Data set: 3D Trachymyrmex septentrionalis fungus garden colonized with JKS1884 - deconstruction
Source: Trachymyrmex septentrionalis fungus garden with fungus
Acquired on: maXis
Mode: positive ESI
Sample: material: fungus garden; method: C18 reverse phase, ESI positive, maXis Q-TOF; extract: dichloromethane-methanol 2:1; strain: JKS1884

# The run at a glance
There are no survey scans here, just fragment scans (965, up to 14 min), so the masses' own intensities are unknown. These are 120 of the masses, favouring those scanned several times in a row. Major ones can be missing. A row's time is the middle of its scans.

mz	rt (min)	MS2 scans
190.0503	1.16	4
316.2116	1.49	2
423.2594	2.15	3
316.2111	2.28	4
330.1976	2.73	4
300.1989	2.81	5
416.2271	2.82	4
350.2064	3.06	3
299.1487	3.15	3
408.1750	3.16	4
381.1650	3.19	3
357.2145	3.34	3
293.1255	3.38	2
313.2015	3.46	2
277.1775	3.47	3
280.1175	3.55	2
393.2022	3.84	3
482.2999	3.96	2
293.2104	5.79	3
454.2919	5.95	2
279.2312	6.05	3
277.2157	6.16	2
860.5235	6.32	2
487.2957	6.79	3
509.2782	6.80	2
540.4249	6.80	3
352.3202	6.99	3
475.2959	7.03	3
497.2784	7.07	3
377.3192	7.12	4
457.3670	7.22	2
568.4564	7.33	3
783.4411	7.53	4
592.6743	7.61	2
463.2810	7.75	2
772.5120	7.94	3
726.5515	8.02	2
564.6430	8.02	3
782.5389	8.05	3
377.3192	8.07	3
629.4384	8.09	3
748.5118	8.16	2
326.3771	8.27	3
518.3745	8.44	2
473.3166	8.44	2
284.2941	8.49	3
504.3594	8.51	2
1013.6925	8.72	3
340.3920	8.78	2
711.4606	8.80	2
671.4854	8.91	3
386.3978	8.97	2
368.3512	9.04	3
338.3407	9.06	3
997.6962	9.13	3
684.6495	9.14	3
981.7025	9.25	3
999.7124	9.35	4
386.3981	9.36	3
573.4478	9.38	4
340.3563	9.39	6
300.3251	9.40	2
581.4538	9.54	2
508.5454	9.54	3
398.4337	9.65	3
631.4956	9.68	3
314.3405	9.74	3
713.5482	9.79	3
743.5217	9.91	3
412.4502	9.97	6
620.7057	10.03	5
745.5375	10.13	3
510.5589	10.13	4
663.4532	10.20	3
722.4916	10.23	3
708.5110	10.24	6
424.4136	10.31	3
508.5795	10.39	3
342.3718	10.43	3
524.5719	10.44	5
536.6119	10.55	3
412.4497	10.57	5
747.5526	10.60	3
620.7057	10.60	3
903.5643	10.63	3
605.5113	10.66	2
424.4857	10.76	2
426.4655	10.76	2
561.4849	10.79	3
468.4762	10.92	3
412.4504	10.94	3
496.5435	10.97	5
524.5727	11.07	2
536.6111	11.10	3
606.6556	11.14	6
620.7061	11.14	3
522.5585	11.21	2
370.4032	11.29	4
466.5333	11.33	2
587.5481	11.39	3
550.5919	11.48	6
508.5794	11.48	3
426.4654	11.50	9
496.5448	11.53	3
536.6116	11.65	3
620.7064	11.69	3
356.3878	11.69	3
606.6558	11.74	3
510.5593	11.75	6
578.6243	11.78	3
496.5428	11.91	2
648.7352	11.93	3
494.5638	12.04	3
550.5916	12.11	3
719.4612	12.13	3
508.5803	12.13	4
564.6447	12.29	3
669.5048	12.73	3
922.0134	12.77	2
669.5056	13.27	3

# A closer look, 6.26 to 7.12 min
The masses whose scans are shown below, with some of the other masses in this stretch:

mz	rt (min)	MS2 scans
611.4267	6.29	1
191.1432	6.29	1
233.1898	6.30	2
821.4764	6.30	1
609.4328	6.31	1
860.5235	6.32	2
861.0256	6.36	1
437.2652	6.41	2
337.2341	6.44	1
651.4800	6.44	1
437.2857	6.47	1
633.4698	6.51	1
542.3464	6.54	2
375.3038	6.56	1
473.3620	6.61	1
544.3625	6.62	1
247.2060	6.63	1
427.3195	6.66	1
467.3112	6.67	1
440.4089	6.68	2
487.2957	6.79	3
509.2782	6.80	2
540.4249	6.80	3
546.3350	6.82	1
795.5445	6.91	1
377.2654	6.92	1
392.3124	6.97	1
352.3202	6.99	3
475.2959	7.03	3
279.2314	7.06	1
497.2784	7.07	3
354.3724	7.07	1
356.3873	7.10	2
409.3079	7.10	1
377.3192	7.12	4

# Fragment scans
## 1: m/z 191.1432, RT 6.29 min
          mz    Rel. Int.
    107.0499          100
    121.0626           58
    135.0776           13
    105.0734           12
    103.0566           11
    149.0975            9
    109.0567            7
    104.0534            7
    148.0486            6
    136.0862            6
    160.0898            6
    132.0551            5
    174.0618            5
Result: Tentative composition C13H19O+. This spectrum alone may not be enough to confirm it.
Peak assignments:
107.0499 = C7H7O+ loss of C6H12

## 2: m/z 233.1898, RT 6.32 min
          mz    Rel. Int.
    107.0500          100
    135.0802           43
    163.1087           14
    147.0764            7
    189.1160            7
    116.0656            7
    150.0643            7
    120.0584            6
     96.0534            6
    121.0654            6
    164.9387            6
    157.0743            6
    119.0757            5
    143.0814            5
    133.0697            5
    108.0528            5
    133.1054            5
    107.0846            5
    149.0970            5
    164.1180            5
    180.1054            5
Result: Tentative composition C16H25O+. This scan alone may not settle the call.
Peak assignments:
107.0500 = C7H7O+
121.0654 = C8H9O+
135.0802 = C9H11O+ loss of C7H14
149.0970 = C10H13O+ loss of C6H12

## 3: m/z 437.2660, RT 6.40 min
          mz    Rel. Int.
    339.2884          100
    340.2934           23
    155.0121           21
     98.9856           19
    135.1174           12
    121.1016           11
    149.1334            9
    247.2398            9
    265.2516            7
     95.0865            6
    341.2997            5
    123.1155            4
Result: A weak lead: LPA 18:1, C21H41O7P, [M+H]+. This scan alone may not settle the call.
Peak assignments:
95.0865 = C7H11+
121.1016 = C9H13+
135.1174 = C10H15+
149.1334 = C11H17+
339.2884 = C21H39O3+ loss of H3PO4

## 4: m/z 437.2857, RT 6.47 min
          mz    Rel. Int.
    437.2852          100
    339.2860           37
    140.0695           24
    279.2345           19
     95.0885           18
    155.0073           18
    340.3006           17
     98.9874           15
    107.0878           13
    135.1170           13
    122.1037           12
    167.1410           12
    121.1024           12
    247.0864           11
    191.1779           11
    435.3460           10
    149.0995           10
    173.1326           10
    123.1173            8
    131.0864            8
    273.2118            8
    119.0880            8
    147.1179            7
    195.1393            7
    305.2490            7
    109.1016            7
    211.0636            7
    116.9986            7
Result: By mass alone: 173.1326 C13H17+, 147.1179 C11H15+, 135.1170 C10H15+, 131.0864 C10H11+, 123.1173 C9H15+, 121.1024 C9H13+, 109.1016 C8H13+.

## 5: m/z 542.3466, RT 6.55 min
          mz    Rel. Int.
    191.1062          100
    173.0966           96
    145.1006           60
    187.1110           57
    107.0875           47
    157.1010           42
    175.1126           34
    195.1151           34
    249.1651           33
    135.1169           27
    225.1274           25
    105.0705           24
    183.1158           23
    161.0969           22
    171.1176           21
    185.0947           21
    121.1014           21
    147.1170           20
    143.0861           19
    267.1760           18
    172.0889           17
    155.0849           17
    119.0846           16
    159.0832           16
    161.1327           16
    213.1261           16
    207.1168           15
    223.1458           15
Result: Tentative composition C32H48NO6+. This scan alone may not settle the call.
Peak assignments:
105.0705 = C8H9+
121.1014 = C9H13+
135.1169 = C10H15+
143.0861 = C11H11+
145.1006 = C11H13+
147.1170 = C11H15+
155.0849 = C12H11+
157.1010 = C12H13+
161.0969 = C11H13O+
161.1327 = C12H17+
171.1176 = C13H15+
172.0889 = C12H12O+•
173.0966 = C12H13O+
175.1126 = C12H15O+
191.1062 = C12H15O2+
207.1168 = C16H15+
225.1274 = C16H17O+
249.1651 = C19H21+
267.1760 = C19H23O+

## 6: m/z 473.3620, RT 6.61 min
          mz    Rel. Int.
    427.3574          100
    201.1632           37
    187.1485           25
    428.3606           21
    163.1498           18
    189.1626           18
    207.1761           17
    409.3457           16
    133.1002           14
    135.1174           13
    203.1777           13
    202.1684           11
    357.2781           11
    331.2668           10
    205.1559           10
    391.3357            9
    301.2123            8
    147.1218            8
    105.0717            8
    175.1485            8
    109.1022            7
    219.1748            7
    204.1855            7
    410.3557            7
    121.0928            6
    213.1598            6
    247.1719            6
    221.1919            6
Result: Likely formula C30H48O4 ([M+H]+, ion C30H49O4+). Class: Prenol lipids.
Possible structures for C30H48O4 [M+H]+ (probability):
Hederagenin, CC1(C)CCC2(C(=O)O)CCC3(C)C(=CCC4C5(C)CCC(O)C(C)(CO)C5CCC43C)C2C1: 0.15
Maslinic acid, CC1(C)CCC2(C(=O)O)CCC3(C)C(=CCC4C5(C)CC(O)C(O)C(C)(C)C5CCC43C)C2C1: 0.10
24-hydroxyursolic acid, CC1CCC2(C(=O)O)CCC3(C)C(=CCC4C5(C)CCC(O)C(C)(CO)C5CCC43C)C2C1C: 0.04
CC1(C(=O)O)C=C2C3CCC4C5(CO)CCC(O)C(C)(C)C5CCC4(C)C3(C)CCC2(C)CC1: 0.04
Corosolic acid, CC1CCC2(C(=O)O)CCC3(C)C(=CCC4C5(C)CC(O)C(O)C(C)(C)C5CCC43C)C2C1C: 0.03
none of these: 0.64
Peak assignments:
109.1022 = C8H13+
135.1174 = C10H15+
175.1485 = C13H19+
187.1485 = C14H19+
201.1632 = C15H21+
207.1761 = C14H23O+
219.1748 = C15H23O+
357.2781 = C24H37O2+
391.3357 = C29H43+
409.3457 = C29H45O+ loss of CH2O2 + H2O
427.3574 = C29H47O2+ loss of CH2O2

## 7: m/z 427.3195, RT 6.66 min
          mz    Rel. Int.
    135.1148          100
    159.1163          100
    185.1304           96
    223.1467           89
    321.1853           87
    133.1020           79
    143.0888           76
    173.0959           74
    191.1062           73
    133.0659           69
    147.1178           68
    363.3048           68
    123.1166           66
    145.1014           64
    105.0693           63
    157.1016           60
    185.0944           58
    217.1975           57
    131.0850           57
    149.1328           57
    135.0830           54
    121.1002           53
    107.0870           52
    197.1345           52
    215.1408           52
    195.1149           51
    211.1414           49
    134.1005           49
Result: Tentative composition C28H43O3+.

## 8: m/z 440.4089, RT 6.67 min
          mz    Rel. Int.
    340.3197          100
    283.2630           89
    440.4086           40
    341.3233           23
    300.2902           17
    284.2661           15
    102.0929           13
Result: Ion formula C27H54NO3+; adduct and structure open. This scan alone may not settle the call.

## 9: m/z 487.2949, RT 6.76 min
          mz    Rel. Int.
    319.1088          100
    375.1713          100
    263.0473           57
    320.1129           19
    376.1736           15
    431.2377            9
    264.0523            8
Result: Tentatively CC(C)(C)c1cc2c(c(C(C)(C)C)c1)OP(=O)(O)Oc1c(cc(C(C)(C)C)cc1C(C)(C)C)C2 (C29H43O4P, [M+H]+). Class: Organic phosphoric acids and derivatives.
Possible structures for C29H43O4P [M+H]+ (probability):
CC(C)(C)c1cc2c(c(C(C)(C)C)c1)OP(=O)(O)Oc1c(cc(C(C)(C)C)cc1C(C)(C)C)C2: 0.58
none of these: 0.42
Peak assignments:
263.0473 = C13H12O4P+
319.1088 = C17H20O4P+
375.1713 = C21H28O4P+
431.2377 = C25H36O4P+ loss of C4H8

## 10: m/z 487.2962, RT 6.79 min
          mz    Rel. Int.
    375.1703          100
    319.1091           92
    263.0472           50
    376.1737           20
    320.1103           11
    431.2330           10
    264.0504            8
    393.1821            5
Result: Likely formula C29H43O4P ([M+H]+, ion C29H44O4P+). This scan alone may not settle the call.
Possible structures for C29H43O4P [M+H]+ (probability):
CC(C)(C)c1cc2c(c(C(C)(C)C)c1)OP(=O)(O)Oc1c(cc(C(C)(C)C)cc1C(C)(C)C)C2: 0.17
none of these: 0.83
Peak assignments:
263.0472 = C13H12O4P+
319.1091 = C17H20O4P+
431.2330 = C25H36O4P+ loss of C4H8

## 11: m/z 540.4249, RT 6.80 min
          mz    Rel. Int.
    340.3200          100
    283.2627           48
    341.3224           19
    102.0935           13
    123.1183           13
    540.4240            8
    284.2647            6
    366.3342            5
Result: Likely formula C31H57NO6 ([M+H]+, ion C31H58NO6+). Class: Fatty Acyls.
Possible structures for C31H57NO6 [M+H]+ (probability):
CCCCCCCCCCCCCCCC(=O)OCCN1C(C)(C)CC(OC(=O)CCC(=O)O)CC1(C)C (in silico): 0.23
none of these: 0.77
Peak assignments:
283.2627 = C18H35O2+
340.3200 = C21H42NO2+
540.4240 = precursor

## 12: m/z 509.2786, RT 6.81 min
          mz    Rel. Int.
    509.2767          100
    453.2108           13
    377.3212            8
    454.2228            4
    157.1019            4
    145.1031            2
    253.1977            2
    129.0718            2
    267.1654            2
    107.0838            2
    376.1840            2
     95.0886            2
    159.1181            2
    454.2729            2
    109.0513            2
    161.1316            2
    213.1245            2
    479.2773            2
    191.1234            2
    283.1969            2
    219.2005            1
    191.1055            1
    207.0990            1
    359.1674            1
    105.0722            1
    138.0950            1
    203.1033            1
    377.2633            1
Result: Elutes with scan 9, and the two masses fit one molecule, C29H43O4P, as [M+H]+ there and [M+Na]+ here. Without that clue: By mass alone: 159.1181 C12H15+, 157.1019 C12H13+.

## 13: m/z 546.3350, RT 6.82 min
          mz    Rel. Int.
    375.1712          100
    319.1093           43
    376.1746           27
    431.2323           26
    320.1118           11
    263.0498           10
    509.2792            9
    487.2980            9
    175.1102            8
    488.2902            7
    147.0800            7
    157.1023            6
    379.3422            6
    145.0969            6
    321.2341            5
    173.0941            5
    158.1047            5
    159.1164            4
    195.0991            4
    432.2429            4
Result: By mass alone: 157.1023 C12H13+, 145.0969 C6H13N2O2+.

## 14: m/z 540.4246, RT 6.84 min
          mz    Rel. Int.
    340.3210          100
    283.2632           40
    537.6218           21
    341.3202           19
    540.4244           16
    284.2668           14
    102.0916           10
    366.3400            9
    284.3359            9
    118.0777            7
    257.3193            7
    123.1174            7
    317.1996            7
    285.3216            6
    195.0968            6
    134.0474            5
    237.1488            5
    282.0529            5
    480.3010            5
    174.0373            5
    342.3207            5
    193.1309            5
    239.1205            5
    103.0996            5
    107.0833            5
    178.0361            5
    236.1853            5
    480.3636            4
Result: Likely formula C31H57NO6 ([M+H]+, ion C31H58NO6+). Class: Fatty Acyls.
Possible structures for C31H57NO6 [M+H]+ (probability):
CCCCCCCCCCCCCCCC(=O)OCCN1C(C)(C)CC(OC(=O)CCC(=O)O)CC1(C)C (in silico): 0.23
none of these: 0.77
Peak assignments:
102.0916 = C5H12NO+
123.1174 = C9H15+
178.0361 = C5H8NO6+
236.1853 = C11H26NO4+
237.1488 = C14H21O3+
283.2632 = C18H35O2+
340.3210 = C21H42NO2+
540.4244 = precursor

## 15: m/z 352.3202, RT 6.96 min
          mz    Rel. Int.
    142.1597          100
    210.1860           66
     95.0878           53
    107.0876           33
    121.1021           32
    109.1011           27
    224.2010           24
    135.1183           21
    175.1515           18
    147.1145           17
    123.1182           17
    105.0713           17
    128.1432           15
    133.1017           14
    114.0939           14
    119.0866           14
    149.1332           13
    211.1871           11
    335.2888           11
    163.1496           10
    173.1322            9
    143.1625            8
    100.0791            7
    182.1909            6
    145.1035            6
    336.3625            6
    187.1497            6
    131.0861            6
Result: Tentative composition C22H42NO2+. This scan alone may not settle the call.
Peak assignments:
109.1011 = C8H13+
119.0866 = C9H11+
121.1021 = C9H13+
128.1432 = C8H18N+
131.0861 = C10H11+
133.1017 = C10H13+
142.1597 = C9H20N+
149.1332 = C11H17+
173.1322 = C13H17+
182.1909 = C12H24N+
187.1497 = C14H19+
210.1860 = C13H24NO+
224.2010 = C14H26NO+

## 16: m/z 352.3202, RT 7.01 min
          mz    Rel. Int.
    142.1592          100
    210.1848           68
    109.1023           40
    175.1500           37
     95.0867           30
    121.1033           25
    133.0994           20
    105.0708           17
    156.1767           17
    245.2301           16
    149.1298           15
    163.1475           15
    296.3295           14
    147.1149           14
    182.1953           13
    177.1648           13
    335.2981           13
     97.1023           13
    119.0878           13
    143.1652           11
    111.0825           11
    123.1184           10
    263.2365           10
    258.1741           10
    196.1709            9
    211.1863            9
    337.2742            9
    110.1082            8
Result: Tentative composition C22H42NO2+. This scan alone may not settle the call.
Peak assignments:
95.0867 = C7H11+
97.1023 = C7H13+
105.0708 = C8H9+
109.1023 = C8H13+
142.1592 = C9H20N+
177.1648 = C13H21+
196.1709 = C12H22NO+
210.1848 = C13H24NO+
263.2365 = C18H31O+ loss of C4H11NO

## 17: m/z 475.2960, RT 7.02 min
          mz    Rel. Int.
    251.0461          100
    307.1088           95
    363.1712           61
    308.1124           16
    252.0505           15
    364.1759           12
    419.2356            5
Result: Likely formula C28H43O4P ([M+H]+, ion C28H44O4P+). Class: Organic phosphoric acids and derivatives.
Peak assignments:
251.0461 = C12H12O4P+
307.1088 = C16H20O4P+
363.1712 = C20H28O4P+
419.2356 = C24H36O4P+ loss of C4H8

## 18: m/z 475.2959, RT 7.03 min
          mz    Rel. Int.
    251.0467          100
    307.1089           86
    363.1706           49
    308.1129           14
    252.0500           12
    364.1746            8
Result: Likely formula C28H43O4P ([M+H]+, ion C28H44O4P+). Class: Organic phosphoric acids and derivatives.
Peak assignments:
251.0467 = C12H12O4P+
307.1089 = C16H20O4P+

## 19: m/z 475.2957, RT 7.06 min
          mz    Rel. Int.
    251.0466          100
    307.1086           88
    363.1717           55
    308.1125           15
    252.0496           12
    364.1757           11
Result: Likely formula C28H43O4P ([M+H]+, ion C28H44O4P+). Class: Organic phosphoric acids and derivatives.
Peak assignments:
251.0466 = C12H12O4P+
307.1086 = C16H20O4P+
363.1717 = C20H28O4P+

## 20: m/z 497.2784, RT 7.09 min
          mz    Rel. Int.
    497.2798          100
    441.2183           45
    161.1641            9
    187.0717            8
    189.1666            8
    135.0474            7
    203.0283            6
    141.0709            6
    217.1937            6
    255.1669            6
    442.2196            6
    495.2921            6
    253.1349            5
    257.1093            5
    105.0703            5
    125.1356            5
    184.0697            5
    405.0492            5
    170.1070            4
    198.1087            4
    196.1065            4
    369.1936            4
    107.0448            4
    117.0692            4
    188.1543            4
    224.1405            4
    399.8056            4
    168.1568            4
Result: Elutes with scan 17, and the two masses fit one molecule, C28H43O4P, as [M+H]+ there and [M+Na]+ here. Without that clue: Precursor loses C4H8 to 441.2183. By mass alone: 141.0709 C11H9+, 105.0703 C8H9+.

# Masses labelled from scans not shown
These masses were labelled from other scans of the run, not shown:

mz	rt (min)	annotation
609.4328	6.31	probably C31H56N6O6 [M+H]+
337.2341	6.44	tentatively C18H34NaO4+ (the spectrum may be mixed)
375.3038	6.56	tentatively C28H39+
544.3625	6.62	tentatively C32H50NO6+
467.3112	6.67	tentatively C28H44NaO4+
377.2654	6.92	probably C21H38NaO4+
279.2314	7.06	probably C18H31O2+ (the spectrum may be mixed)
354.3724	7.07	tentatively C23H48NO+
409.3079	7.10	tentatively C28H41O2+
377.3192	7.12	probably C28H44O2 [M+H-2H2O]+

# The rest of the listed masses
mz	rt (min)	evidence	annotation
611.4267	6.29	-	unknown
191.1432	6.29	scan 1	tentatively C13H19O+
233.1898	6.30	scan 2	tentatively C16H25O+
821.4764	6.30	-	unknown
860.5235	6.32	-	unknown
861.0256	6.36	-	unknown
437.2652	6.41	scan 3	tentatively LPA 18:1, C21H41O7P [M+H]+
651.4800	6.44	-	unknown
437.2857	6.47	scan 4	unknown
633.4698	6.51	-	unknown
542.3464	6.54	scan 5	tentatively C32H48NO6+
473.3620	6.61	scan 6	probably C30H48O4 [M+H]+
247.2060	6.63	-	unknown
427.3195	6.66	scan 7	tentatively C28H43O3+
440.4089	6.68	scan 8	probably C27H54NO3+
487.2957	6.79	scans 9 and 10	tentatively CC(C)(C)c1cc2c(c(C(C)(C)C)c1)OP(=O)(O)Oc1c(cc(C(C)(C)C)cc1C(C)(C)C)C2, C29H43O4P [M+H]+, usually a lab contaminant
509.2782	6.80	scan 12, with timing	probably [M+Na]+ of the molecule that gives 487.2957 (C29H43O4P), usually a lab contaminant
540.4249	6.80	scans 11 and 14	probably C31H57NO6 [M+H]+
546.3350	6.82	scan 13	unknown
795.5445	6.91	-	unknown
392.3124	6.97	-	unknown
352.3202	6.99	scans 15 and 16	tentatively C22H42NO2+
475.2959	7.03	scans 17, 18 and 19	probably C28H43O4P [M+H]+
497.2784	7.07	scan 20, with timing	probably [M+Na]+ of the molecule that gives 475.2959 (C28H43O4P)
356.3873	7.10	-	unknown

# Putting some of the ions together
- At 6.79 min, 2 masses probably come from one molecule, tentatively CC(C)(C)c1cc2c(c(C(C)(C)C)c1)OP(=O)(O)Oc1c(cc(C(C)(C)C)cc1C(C)(C)C)C2 (C29H43O4P), usually a lab contaminant: 487.2957 [M+H]+ and 509.2782 [M+Na]+.
- At 7.03 min, 2 masses probably come from one molecule, C28H43O4P: 475.2959 [M+H]+ and 497.2784 [M+Na]+.